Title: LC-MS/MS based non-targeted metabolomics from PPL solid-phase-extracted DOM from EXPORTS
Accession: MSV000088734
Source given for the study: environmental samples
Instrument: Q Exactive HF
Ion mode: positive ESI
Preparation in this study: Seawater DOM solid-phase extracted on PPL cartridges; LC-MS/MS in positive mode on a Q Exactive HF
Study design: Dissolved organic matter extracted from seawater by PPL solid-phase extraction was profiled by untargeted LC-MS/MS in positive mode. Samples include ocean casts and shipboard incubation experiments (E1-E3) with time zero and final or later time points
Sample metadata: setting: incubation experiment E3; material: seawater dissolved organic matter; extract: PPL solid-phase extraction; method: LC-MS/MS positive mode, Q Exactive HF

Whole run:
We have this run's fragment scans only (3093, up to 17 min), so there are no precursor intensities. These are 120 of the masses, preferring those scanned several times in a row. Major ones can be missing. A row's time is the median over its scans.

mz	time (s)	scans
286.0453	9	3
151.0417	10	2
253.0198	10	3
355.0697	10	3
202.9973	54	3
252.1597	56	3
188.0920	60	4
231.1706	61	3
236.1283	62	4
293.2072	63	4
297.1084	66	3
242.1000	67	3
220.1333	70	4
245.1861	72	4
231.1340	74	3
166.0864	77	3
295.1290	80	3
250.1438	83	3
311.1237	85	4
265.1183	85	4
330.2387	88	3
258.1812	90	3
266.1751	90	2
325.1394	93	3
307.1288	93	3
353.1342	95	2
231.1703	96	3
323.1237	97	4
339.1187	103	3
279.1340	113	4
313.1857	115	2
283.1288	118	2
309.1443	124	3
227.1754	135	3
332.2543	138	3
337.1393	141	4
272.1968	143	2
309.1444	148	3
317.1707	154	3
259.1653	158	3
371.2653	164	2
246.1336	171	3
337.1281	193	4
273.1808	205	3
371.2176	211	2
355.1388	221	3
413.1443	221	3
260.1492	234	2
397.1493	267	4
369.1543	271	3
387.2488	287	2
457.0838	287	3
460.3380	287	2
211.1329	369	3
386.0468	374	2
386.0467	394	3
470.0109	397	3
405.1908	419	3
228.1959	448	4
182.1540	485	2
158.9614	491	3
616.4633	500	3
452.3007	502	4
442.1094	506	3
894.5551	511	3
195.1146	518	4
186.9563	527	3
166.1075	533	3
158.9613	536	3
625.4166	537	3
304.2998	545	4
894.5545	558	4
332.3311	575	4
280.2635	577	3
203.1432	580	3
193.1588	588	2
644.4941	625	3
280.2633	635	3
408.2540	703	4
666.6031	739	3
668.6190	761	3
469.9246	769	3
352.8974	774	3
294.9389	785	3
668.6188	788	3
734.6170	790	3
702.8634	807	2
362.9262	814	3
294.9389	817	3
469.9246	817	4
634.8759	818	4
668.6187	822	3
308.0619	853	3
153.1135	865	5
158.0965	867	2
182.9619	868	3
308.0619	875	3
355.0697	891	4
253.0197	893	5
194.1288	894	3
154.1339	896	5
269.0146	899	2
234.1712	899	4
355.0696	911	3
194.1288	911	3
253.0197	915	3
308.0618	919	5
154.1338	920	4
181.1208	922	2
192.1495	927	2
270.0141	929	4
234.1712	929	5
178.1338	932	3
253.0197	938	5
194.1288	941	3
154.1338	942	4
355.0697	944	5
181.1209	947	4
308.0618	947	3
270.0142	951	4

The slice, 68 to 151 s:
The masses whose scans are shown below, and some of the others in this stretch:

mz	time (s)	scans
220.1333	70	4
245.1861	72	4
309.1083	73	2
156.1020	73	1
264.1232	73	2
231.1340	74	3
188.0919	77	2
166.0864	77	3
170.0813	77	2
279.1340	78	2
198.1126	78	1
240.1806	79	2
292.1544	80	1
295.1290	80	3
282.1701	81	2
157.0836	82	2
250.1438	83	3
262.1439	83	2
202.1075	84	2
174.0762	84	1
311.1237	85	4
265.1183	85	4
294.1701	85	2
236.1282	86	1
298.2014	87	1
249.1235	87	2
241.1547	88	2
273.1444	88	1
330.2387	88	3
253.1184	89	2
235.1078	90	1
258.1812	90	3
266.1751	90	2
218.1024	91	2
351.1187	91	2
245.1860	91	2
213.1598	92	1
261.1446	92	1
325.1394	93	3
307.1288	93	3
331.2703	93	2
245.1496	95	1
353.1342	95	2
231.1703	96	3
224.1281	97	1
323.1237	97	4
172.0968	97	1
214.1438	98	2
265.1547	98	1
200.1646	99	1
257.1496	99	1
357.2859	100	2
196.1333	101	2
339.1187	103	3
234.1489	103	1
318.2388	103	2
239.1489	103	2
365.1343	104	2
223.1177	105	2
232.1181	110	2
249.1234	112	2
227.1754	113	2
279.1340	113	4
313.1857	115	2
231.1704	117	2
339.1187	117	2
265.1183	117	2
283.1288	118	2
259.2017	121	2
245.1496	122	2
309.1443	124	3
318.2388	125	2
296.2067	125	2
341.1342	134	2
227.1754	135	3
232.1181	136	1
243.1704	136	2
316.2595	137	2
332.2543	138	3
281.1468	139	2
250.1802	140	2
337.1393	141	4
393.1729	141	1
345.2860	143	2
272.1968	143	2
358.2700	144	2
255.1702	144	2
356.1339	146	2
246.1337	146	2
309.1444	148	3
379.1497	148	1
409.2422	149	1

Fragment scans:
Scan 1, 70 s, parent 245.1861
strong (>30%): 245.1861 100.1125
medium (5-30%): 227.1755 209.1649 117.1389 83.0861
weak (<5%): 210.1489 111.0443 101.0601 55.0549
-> Ion C12H25N2O3+, likely [M+H]+ of C12H24N2O3; structure open.
Ranked candidates for C12H24N2O3 [M+H]+:
- 6-(6-aminohexylamino)-6-oxohexanoic acid, NCCCCCCNC(=O)CCCCC(=O)O (in silico), p=0.22
- other, p=0.78
Peak assignments:
- 245.1861: C12H25N2O3+ (precursor)
- 227.1755: C12H23N2O2+ (loss of H2O)
- 209.1649: C12H21N2O+ (loss of 2 H2O)
- 117.1389: C6H17N2+
- 100.1125: C6H14N+
- 83.0861: C6H11+
- 55.0549: C4H7+

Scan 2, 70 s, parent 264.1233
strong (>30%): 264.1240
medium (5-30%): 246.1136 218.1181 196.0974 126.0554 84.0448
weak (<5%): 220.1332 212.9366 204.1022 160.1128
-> Ion formula C14H18NO4+; adduct and structure open.
Peak assignments:
- 264.1240: C14H18NO4+ (precursor)
- 246.1136: C14H16NO3+ (loss of H2O)
- 220.1332: C13H18NO2+ (loss of CO2)
- 218.1181: C13H16NO2+ (loss of CH2O2)
- 204.1022: C12H14NO2+ (loss of C2H4O2)
- 196.0974: C10H14NO3+ (loss of C4H4O)
- 160.1128: C11H14N+
- 126.0554: C6H8NO2+
- 84.0448: C4H6NO+

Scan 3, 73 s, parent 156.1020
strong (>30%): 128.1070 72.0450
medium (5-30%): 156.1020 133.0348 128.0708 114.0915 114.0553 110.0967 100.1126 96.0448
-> Ion formula C8H14NO2+; adduct and structure open.
Peak assignments:
- 156.1020: C8H14NO2+ (precursor)
- 128.1070: C7H14NO+ (loss of CO)
- 128.0708: C6H10NO2+ (loss of C2H4)
- 114.0915: C6H12NO+ (loss of C2H2O)
- 114.0553: C5H8NO2+ (loss of C3H6)
- 110.0967: C7H12N+ (loss of CH2O2)
- 100.1126: C6H14N+ (loss of C2O2)
- 96.0448: C5H6NO+ (loss of C3H8O)
- 72.0450: C3H6NO+ (loss of C5H8O)

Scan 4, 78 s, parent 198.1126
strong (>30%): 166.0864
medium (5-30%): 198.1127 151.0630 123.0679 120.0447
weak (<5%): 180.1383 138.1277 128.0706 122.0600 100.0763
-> Ion C10H16NO3+, likely [M+H]+ of C10H15NO3; structure open.
Peak assignments:
- 198.1127: C10H16NO3+ (precursor)
- 166.0864: C9H12NO2+ (loss of CH4O)
- 151.0630: C8H9NO2+•
- 128.0706: C6H10NO2+ (loss of C4H6O)
- 123.0679: C7H9NO+•
- 122.0600: C7H8NO+ (loss of C3H8O2)
- 120.0447: C7H6NO+
- 100.0763: C5H10NO+ (loss of C5H6O2)

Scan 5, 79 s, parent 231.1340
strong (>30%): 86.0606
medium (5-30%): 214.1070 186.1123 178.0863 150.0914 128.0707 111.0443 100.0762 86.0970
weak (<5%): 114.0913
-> Ion formula C10H19N2O4+; adduct and structure open.
Peak assignments:
- 186.1123: C9H16NO3+ (loss of CH3NO)
- 178.0863: C10H12NO2+ (loss of 2 H2O + NH3)
- 150.0914: C9H12NO+
- 128.0707: C6H10NO2+
- 111.0443: C6H7O2+
- 100.0762: C5H10NO+
- 86.0970: C5H12N+
- 86.0606: C4H8NO+

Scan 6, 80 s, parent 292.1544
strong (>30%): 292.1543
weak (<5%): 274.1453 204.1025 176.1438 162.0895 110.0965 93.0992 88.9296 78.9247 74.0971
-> Ion formula C16H22NO4+; adduct and structure open.
Peak assignments:
- 292.1543: C16H22NO4+ (precursor)
- 274.1453: C16H20NO3+ (loss of H2O)
- 204.1025: C12H14NO2+ (loss of C4H8O2)
- 176.1438: C12H18N+
- 110.0965: C7H12N+
- 74.0971: C4H12N+

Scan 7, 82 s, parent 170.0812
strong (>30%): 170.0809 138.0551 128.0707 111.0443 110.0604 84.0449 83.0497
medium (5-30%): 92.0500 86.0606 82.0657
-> Ion formula C8H12NO3+; adduct and structure open.
Peak assignments:
- 170.0809: C8H12NO3+ (precursor)
- 138.0551: C7H8NO2+ (loss of CH4O)
- 128.0707: C6H10NO2+ (loss of C2H2O)
- 111.0443: C6H7O2+ (loss of C2H5NO)
- 110.0604: C6H8NO+ (loss of C2H4O2)
- 92.0500: C6H6N+ (loss of C2H6O3)
- 86.0606: C4H8NO+ (loss of C4H4O2)
- 84.0449: C4H6NO+ (loss of C4H6O2)
- 83.0497: C5H7O+ (loss of C3H5NO2)
- 82.0657: C5H8N+ (loss of C3H4O3)

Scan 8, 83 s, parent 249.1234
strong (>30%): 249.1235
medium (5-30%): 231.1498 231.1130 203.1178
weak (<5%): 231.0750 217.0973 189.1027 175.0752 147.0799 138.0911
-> Ion formula C13H17N2O3+; adduct and structure open.
Peak assignments:
- 249.1235: C13H17N2O3+ (precursor)
- 231.1130: C13H15N2O2+ (loss of H2O)
- 217.0973: C12H13N2O2+ (loss of CH4O)
- 203.1178: C12H15N2O+ (loss of CH2O2)
- 189.1027: C11H13N2O+ (loss of C2H4O2)
- 175.0752: C11H11O2+ (loss of C2H6N2O)
- 147.0799: C10H11O+
- 138.0911: C8H12NO+

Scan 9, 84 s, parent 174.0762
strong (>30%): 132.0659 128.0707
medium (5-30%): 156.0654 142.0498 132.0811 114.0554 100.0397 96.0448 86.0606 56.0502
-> Ion C7H12NO4+, likely [M+H]+ of C7H11NO4; structure open.
Peak assignments:
- 156.0654: C7H10NO3+ (loss of H2O)
- 142.0498: C6H8NO3+ (loss of CH4O)
- 132.0659: C5H10NO3+ (loss of C2H2O)
- 128.0707: C6H10NO2+ (loss of CH2O2)
- 114.0554: C5H8NO2+ (loss of C2H4O2)
- 100.0397: C4H6NO2+ (loss of C3H6O2)
- 96.0448: C5H6NO+ (loss of C2H6O3)
- 86.0606: C4H8NO+ (loss of C3H4O3)
- 56.0502: C3H6N+

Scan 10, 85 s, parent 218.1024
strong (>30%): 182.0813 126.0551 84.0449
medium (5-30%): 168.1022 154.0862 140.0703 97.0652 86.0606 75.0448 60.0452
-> Ion formula C9H16NO5+; adduct and structure open.
Ranked candidates for C9H17NO6 [M+H-H2O]+:
- COCC1OC(O)C(NC(C)=O)C(O)C1O, p=0.16
- COC1C(CO)OC(O)C(NC(C)=O)C1O, p=0.05
- COC1C(O)C(CO)OC(O)C1NC(C)=O, p=0.03
- other, p=0.76
Peak assignments:
- 182.0813: C9H12NO3+ (loss of 2 H2O)
- 154.0862: C8H12NO2+ (loss of CH2O2 + H2O)
- 140.0703: C7H10NO2+ (loss of C2H6O3)
- 126.0551: C6H8NO2+ (loss of C3H8O3)
- 97.0652: C6H9O+
- 86.0606: C4H8NO+
- 84.0449: C4H6NO+
- 75.0448: C3H7O2+
- 60.0452: C2H6NO+

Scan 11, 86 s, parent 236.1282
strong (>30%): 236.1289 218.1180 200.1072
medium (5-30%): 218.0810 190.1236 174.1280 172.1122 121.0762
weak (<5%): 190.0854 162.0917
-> Ion C13H18NO3+, likely [M+H]+ of C13H17NO3; structure open.
Ranked candidates for C13H17NO3 [M+H]+:
- Virosine B, O=C1C=C2CC3C(O)CC2(O1)C1CCCCN31, p=0.08
- O=C1C=C2CC(O)C3CC2(O1)C1CCCCN31, p=0.04
- other, p=0.88
Peak assignments:
- 236.1289: C13H18NO3+ (precursor)
- 218.1180: C13H16NO2+ (loss of H2O)
- 200.1072: C13H14NO+ (loss of 2 H2O)
- 190.1236: C12H16NO+ (loss of CH2O2)
- 174.1280: C12H16N+ (loss of CH2O3)
- 172.1122: C12H14N+ (loss of CH2O2 + H2O)
- 162.0917: C10H12NO+ (loss of C3H6O2)

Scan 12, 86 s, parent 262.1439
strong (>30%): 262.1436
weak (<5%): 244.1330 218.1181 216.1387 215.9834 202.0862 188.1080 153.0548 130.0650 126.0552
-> Ion formula C15H20NO3+; adduct and structure open.
Peak assignments:
- 262.1436: C15H20NO3+ (precursor)
- 244.1330: C15H18NO2+ (loss of H2O)
- 218.1181: C13H16NO2+ (loss of C2H4O)
- 216.1387: C14H18NO+ (loss of CH2O2)
- 202.0862: C12H12NO2+ (loss of C3H8O)
- 188.1080: C12H14NO+ (loss of C3H6O2)
- 153.0548: C8H9O3+
- 130.0650: C9H8N+
- 126.0552: C6H8NO2+

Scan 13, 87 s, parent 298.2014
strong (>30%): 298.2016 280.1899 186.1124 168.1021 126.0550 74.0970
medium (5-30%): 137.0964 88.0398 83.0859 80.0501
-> Ion formula C16H28NO4+; adduct and structure open.
Peak assignments:
- 298.2016: C16H28NO4+ (precursor)
- 186.1124: C9H16NO3+
- 168.1021: C9H14NO2+
- 137.0964: C9H13O+
- 126.0550: C6H8NO2+
- 88.0398: C3H6NO2+
- 83.0859: C6H11+
- 80.0501: C5H6N+
- 74.0970: C4H12N+

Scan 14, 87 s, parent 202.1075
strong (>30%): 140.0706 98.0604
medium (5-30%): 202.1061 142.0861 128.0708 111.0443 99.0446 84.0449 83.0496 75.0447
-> Ion formula C9H16NO4+; adduct and structure open.
Peak assignments:
- 202.1061: C9H16NO4+ (precursor)
- 142.0861: C7H12NO2+ (loss of C2H4O2)
- 140.0706: C7H10NO2+ (loss of C2H6O2)
- 128.0708: C6H10NO2+ (loss of C3H6O2)
- 111.0443: C6H7O2+ (loss of C3H9NO2)
- 99.0446: C5H7O2+
- 98.0604: C5H8NO+
- 84.0449: C4H6NO+
- 83.0496: C5H7O+
- 75.0447: C3H7O2+

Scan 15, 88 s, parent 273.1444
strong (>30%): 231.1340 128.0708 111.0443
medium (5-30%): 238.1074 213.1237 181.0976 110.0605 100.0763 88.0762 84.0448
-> Ion formula C12H21N2O5+; adduct and structure open.
Peak assignments:
- 238.1074: C12H16NO4+ (loss of H2O + NH3)
- 231.1340: C10H19N2O4+ (loss of C2H2O)
- 213.1237: C10H17N2O3+ (loss of C2H4O2)
- 181.0976: C9H13N2O2+ (loss of C3H8O3)
- 128.0708: C6H10NO2+
- 111.0443: C6H7O2+
- 110.0605: C6H8NO+
- 100.0763: C5H10NO+
- 88.0762: C4H10NO+
- 84.0448: C4H6NO+

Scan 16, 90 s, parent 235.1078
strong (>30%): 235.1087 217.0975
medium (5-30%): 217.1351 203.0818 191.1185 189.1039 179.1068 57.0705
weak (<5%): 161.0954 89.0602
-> Ion formula C12H15N2O3+; adduct and structure open.
Peak assignments:
- 235.1087: C12H15N2O3+ (precursor)
- 217.0975: C12H13N2O2+ (loss of H2O)
- 203.0818: C11H11N2O2+ (loss of CH4O)
- 191.1185: C11H15N2O+ (loss of CO2)
- 179.1068: C11H15O2+ (loss of CN2O)
- 57.0705: C4H9+

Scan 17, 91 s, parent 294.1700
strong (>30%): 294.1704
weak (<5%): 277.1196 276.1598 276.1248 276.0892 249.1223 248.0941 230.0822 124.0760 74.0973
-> Ion formula C16H24NO4+; adduct and structure open.
Peak assignments:
- 294.1704: C16H24NO4+ (precursor)
- 276.1598: C16H22NO3+ (loss of H2O)
- 124.0760: C7H10NO+
- 74.0973: C4H12N+

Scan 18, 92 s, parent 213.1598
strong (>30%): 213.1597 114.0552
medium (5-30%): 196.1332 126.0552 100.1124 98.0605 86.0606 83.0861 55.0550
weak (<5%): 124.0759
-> Ion formula C11H21N2O2+; adduct and structure open.
Peak assignments:
- 213.1597: C11H21N2O2+ (precursor)
- 196.1332: C11H18NO2+ (loss of NH3)
- 126.0552: C6H8NO2+ (loss of C5H13N)
- 124.0759: C7H10NO+ (loss of C4H11NO)
- 114.0552: C5H8NO2+ (loss of C6H13N)
- 100.1124: C6H14N+
- 98.0605: C5H8NO+
- 86.0606: C4H8NO+
- 83.0861: C6H11+
- 55.0550: C4H7+

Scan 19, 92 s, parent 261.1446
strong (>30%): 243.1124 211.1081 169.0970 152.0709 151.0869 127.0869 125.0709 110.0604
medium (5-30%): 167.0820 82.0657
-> Ion C11H21N2O5+, likely [M+H]+ of C11H20N2O5; structure open. Class: Organooxygen compounds.
Peak assignments:
- 211.1081: C10H15N2O3+
- 169.0970: C8H13N2O2+ (loss of C3H8O3)
- 167.0820: C8H11N2O2+
- 152.0709: C8H10NO2+
- 151.0869: C8H11N2O+
- 127.0869: C6H11N2O+
- 125.0709: C6H9N2O+
- 110.0604: C6H8NO+
- 82.0657: C5H8N+

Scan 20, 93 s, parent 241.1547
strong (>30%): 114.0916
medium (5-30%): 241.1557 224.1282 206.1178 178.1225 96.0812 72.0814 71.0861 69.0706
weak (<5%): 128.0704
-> Ion formula C12H21N2O3+; adduct and structure open.
Peak assignments:
- 241.1557: C12H21N2O3+ (precursor)
- 224.1282: C12H18NO3+ (loss of NH3)
- 206.1178: C12H16NO2+ (loss of H2O + NH3)
- 178.1225: C11H16NO+ (loss of CH5NO2)
- 128.0704: C6H10NO2+
- 114.0916: C6H12NO+
- 96.0812: C6H10N+
- 72.0814: C4H10N+
- 71.0861: C5H11+
- 69.0706: C5H9+

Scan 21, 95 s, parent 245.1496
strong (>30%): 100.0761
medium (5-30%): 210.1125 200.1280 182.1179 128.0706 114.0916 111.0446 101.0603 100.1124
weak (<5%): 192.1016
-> Ion C11H21N2O4+, likely [M+H]+ of C11H20N2O4; structure open.
Peak assignments:
- 210.1125: C11H16NO3+ (loss of H2O + NH3)
- 200.1280: C10H18NO3+ (loss of CH3NO)
- 182.1179: C10H16NO2+ (loss of CH5NO2)
- 128.0706: C6H10NO2+
- 114.0916: C6H12NO+
- 111.0446: C6H7O2+
- 101.0603: C5H9O2+
- 100.1124: C6H14N+
- 100.0761: C5H10NO+

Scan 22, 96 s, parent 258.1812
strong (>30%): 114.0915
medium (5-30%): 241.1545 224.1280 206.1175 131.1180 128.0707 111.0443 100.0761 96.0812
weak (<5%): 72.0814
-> Ion formula C12H24N3O3+; adduct and structure open. Class: Fatty Acyls.
Peak assignments:
- 241.1545: C12H21N2O3+ (loss of NH3)
- 131.1180: C6H15N2O+
- 128.0707: C6H10NO2+
- 114.0915: C6H12NO+
- 111.0443: C6H7O2+
- 100.0761: C5H10NO+
- 96.0812: C6H10N+

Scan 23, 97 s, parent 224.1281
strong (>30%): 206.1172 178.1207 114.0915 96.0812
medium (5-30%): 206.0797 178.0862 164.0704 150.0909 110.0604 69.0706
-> Ion formula C12H18NO3+; adduct and structure open.
Peak assignments:
- 206.1172: C12H16NO2+ (loss of H2O)
- 178.0862: C10H12NO2+ (loss of C2H6O)
- 164.0704: C9H10NO2+ (loss of C3H8O)
- 150.0909: C9H12NO+ (loss of C3H6O2)
- 114.0915: C6H12NO+
- 110.0604: C6H8NO+
- 96.0812: C6H10N+
- 69.0706: C5H9+

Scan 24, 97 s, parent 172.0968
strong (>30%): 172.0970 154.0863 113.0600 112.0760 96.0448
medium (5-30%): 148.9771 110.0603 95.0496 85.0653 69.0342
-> Ion formula C8H14NO3+; adduct and structure open.
Peak assignments:
- 172.0970: C8H14NO3+ (precursor)
- 154.0863: C8H12NO2+ (loss of H2O)
- 113.0600: C6H9O2+ (loss of C2H5NO)
- 112.0760: C6H10NO+ (loss of C2H4O2)
- 110.0603: C6H8NO+ (loss of C2H6O2)
- 96.0448: C5H6NO+ (loss of C3H8O2)
- 95.0496: C6H7O+ (loss of C2H7NO2)
- 85.0653: C5H9O+ (loss of C3H5NO2)
- 69.0342: C4H5O+

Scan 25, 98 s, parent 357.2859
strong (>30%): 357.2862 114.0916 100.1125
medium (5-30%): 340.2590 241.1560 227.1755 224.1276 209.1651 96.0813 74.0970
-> Ion C18H37N4O3+, likely [M+H]+ of C18H36N4O3; structure open.
Peak assignments:
- 357.2862: C18H37N4O3+ (precursor)
- 241.1560: C12H21N2O3+
- 227.1755: C12H23N2O2+
- 209.1651: C12H21N2O+
- 114.0916: C6H12NO+
- 100.1125: C6H14N+
- 96.0813: C6H10N+
- 74.0970: C4H12N+

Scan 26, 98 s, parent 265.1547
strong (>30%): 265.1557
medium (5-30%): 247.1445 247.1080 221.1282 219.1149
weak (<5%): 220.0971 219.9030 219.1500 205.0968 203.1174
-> Ion formula C14H21N2O3+; adduct and structure open.
Peak assignments:
- 265.1557: C14H21N2O3+ (precursor)
- 247.1445: C14H19N2O2+ (loss of H2O)
- 221.1282: C12H17N2O2+ (loss of C2H4O)
- 220.0971: C12H14NO3+ (loss of C2H7N)
- 219.1500: C13H19N2O+ (loss of CH2O2)
- 205.0968: C11H13N2O2+ (loss of C3H8O)

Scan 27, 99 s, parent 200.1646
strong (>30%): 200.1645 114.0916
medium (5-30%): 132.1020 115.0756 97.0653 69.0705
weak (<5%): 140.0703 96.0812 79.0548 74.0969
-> Ion C11H22NO2+, likely [M+H]+ of C11H21NO2; structure open.
Ranked candidates for C11H21NO2 [M+H]+:
- 6-(cyclopentylamino)hexanoic acid, O=C(O)CCCCCNC1CCCC1, p=0.14
- cyclopentyl 6-aminohexanoate, NCCCCCC(=O)OC1CCCC1, p=0.03
- other, p=0.83
Peak assignments:
- 200.1645: C11H22NO2+ (precursor)
- 132.1020: C6H14NO2+ (loss of C5H8)
- 115.0756: C6H11O2+ (loss of C5H11N)
- 114.0916: C6H12NO+ (loss of C5H10O)
- 97.0653: C6H9O+
- 96.0812: C6H10N+
- 79.0548: C6H7+
- 69.0705: C5H9+

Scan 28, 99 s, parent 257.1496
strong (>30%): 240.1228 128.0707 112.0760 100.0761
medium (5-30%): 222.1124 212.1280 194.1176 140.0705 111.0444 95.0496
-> Ion formula C12H21N2O4+; adduct and structure open.
Peak assignments:
- 240.1228: C12H18NO4+ (loss of NH3)
- 222.1124: C12H16NO3+ (loss of H2O + NH3)
- 212.1280: C11H18NO3+ (loss of CH3NO)
- 194.1176: C11H16NO2+ (loss of CH5NO2)
- 140.0705: C7H10NO2+
- 128.0707: C6H10NO2+
- 112.0760: C6H10NO+
- 111.0444: C6H7O2+
- 100.0761: C5H10NO+
- 95.0496: C6H7O+

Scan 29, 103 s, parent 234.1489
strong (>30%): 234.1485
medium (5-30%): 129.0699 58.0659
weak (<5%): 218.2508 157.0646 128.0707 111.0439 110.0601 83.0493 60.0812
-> Ion formula C14H20NO2+; adduct and structure open.
Peak assignments:
- 234.1485: C14H20NO2+ (precursor)
- 157.0646: C11H9O+
- 129.0699: C10H9+
- 128.0707: C6H10NO2+
- 111.0439: C6H7O2+
- 110.0601: C6H8NO+
- 83.0493: C5H7O+
- 60.0812: C3H10N+
- 58.0659: C3H8N+

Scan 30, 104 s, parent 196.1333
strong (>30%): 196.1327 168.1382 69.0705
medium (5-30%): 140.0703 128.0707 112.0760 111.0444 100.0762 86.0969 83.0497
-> Ion formula C11H18NO2+; adduct and structure open. Possibly formed in the source.
Peak assignments:
- 196.1327: C11H18NO2+ (precursor)
- 168.1382: C10H18NO+ (loss of CO)
- 140.0703: C7H10NO2+ (loss of C4H8)
- 128.0707: C6H10NO2+ (loss of C5H8)
- 112.0760: C6H10NO+ (loss of C5H8O)
- 111.0444: C6H7O2+ (loss of C5H11N)
- 100.0762: C5H10NO+ (loss of C6H8O)
- 86.0969: C5H12N+
- 83.0497: C5H7O+
- 69.0705: C5H9+

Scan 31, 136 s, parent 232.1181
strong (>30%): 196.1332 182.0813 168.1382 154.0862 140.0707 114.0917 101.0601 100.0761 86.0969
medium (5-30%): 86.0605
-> Ion C10H18NO5+, likely [M+H]+ of C10H17NO5; structure open. Class: Carboxylic acids and derivatives.
Peak assignments:
- 182.0813: C9H12NO3+
- 154.0862: C8H12NO2+ (loss of C2H6O3)
- 140.0707: C7H10NO2+ (loss of C3H8O3)
- 114.0917: C6H12NO+
- 101.0601: C5H9O2+
- 100.0761: C5H10NO+
- 86.0969: C5H12N+
- 86.0605: C4H8NO+

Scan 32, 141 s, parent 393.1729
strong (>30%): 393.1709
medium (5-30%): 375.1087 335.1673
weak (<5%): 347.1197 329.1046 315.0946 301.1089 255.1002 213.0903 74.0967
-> By mass alone: 74.0967 C4H12N+.

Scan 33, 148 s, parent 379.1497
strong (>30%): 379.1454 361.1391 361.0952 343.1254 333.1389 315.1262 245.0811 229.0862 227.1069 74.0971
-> Mass differences fit H2O to 361.1391. By mass alone: 74.0971 C4H12N+.

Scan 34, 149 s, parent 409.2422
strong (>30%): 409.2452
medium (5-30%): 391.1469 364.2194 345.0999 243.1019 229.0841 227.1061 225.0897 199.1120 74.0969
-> Ion formula C18H34N4NaO5+; adduct and structure open. Another ion of the same compound would help confirm this.

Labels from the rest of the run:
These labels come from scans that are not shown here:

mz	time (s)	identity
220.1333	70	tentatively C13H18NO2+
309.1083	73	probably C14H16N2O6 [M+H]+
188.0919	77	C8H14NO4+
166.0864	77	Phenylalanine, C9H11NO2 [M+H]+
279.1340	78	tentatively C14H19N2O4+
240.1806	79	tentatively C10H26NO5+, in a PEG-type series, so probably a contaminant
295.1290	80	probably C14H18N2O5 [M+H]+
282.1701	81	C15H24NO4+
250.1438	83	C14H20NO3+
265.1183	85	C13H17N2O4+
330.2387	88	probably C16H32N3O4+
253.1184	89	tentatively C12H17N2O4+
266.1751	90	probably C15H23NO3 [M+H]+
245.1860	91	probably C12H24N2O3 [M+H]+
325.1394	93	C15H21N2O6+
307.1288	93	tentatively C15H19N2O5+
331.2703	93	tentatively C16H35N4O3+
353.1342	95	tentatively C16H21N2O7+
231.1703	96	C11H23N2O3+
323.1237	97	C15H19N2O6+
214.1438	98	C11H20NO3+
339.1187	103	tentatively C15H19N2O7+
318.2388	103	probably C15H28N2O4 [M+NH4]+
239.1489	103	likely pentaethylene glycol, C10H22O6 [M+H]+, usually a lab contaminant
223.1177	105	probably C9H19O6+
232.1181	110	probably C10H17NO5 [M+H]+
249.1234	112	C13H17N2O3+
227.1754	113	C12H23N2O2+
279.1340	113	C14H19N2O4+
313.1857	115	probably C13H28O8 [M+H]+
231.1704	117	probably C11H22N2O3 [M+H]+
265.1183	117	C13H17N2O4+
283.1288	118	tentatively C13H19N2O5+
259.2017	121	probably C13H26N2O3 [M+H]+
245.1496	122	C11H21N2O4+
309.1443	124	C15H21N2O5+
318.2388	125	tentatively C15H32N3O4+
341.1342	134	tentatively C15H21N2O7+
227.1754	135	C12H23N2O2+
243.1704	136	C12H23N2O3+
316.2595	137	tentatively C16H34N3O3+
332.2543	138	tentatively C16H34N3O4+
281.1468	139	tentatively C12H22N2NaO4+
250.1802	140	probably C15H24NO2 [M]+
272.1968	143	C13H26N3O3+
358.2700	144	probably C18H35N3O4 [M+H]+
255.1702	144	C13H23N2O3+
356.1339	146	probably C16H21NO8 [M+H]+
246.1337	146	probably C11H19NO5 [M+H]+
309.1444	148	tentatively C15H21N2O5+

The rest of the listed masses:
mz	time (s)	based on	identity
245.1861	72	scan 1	probably C12H24N2O3 [M+H]+
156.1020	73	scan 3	C8H14NO2+
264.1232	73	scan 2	C14H18NO4+
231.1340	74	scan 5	C10H19N2O4+
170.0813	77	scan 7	C8H12NO3+
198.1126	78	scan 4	probably C10H15NO3 [M+H]+
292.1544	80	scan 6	C16H22NO4+
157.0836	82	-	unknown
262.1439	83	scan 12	C15H20NO3+
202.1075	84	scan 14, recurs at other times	C9H16NO4+ (perhaps background, or a peak's tail)
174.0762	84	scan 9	probably C7H11NO4 [M+H]+
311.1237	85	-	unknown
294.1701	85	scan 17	C16H24NO4+
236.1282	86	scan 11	probably C13H17NO3 [M+H]+
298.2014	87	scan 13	C16H28NO4+
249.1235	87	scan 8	C13H17N2O3+
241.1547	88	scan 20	C12H21N2O3+
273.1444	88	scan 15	C12H21N2O5+
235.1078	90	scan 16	C12H15N2O3+
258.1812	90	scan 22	C12H24N3O3+
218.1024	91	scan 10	C9H16NO5+
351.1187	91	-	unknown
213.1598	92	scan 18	C11H21N2O2+
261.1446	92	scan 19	probably C11H20N2O5 [M+H]+
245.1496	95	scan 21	probably C11H20N2O4 [M+H]+
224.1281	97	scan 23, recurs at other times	C12H18NO3+ (perhaps background, or a peak's tail)
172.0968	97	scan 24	C8H14NO3+
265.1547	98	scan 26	C14H21N2O3+
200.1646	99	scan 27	probably C11H21NO2 [M+H]+
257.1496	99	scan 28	C12H21N2O4+
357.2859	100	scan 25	probably C18H36N4O3 [M+H]+
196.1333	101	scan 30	C11H18NO2+
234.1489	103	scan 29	C14H20NO2+
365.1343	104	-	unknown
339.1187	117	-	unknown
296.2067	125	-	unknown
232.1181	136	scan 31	probably C10H17NO5 [M+H]+
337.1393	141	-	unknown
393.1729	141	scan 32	unknown
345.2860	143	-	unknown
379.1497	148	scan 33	unknown
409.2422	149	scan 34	probably C18H34N4NaO5+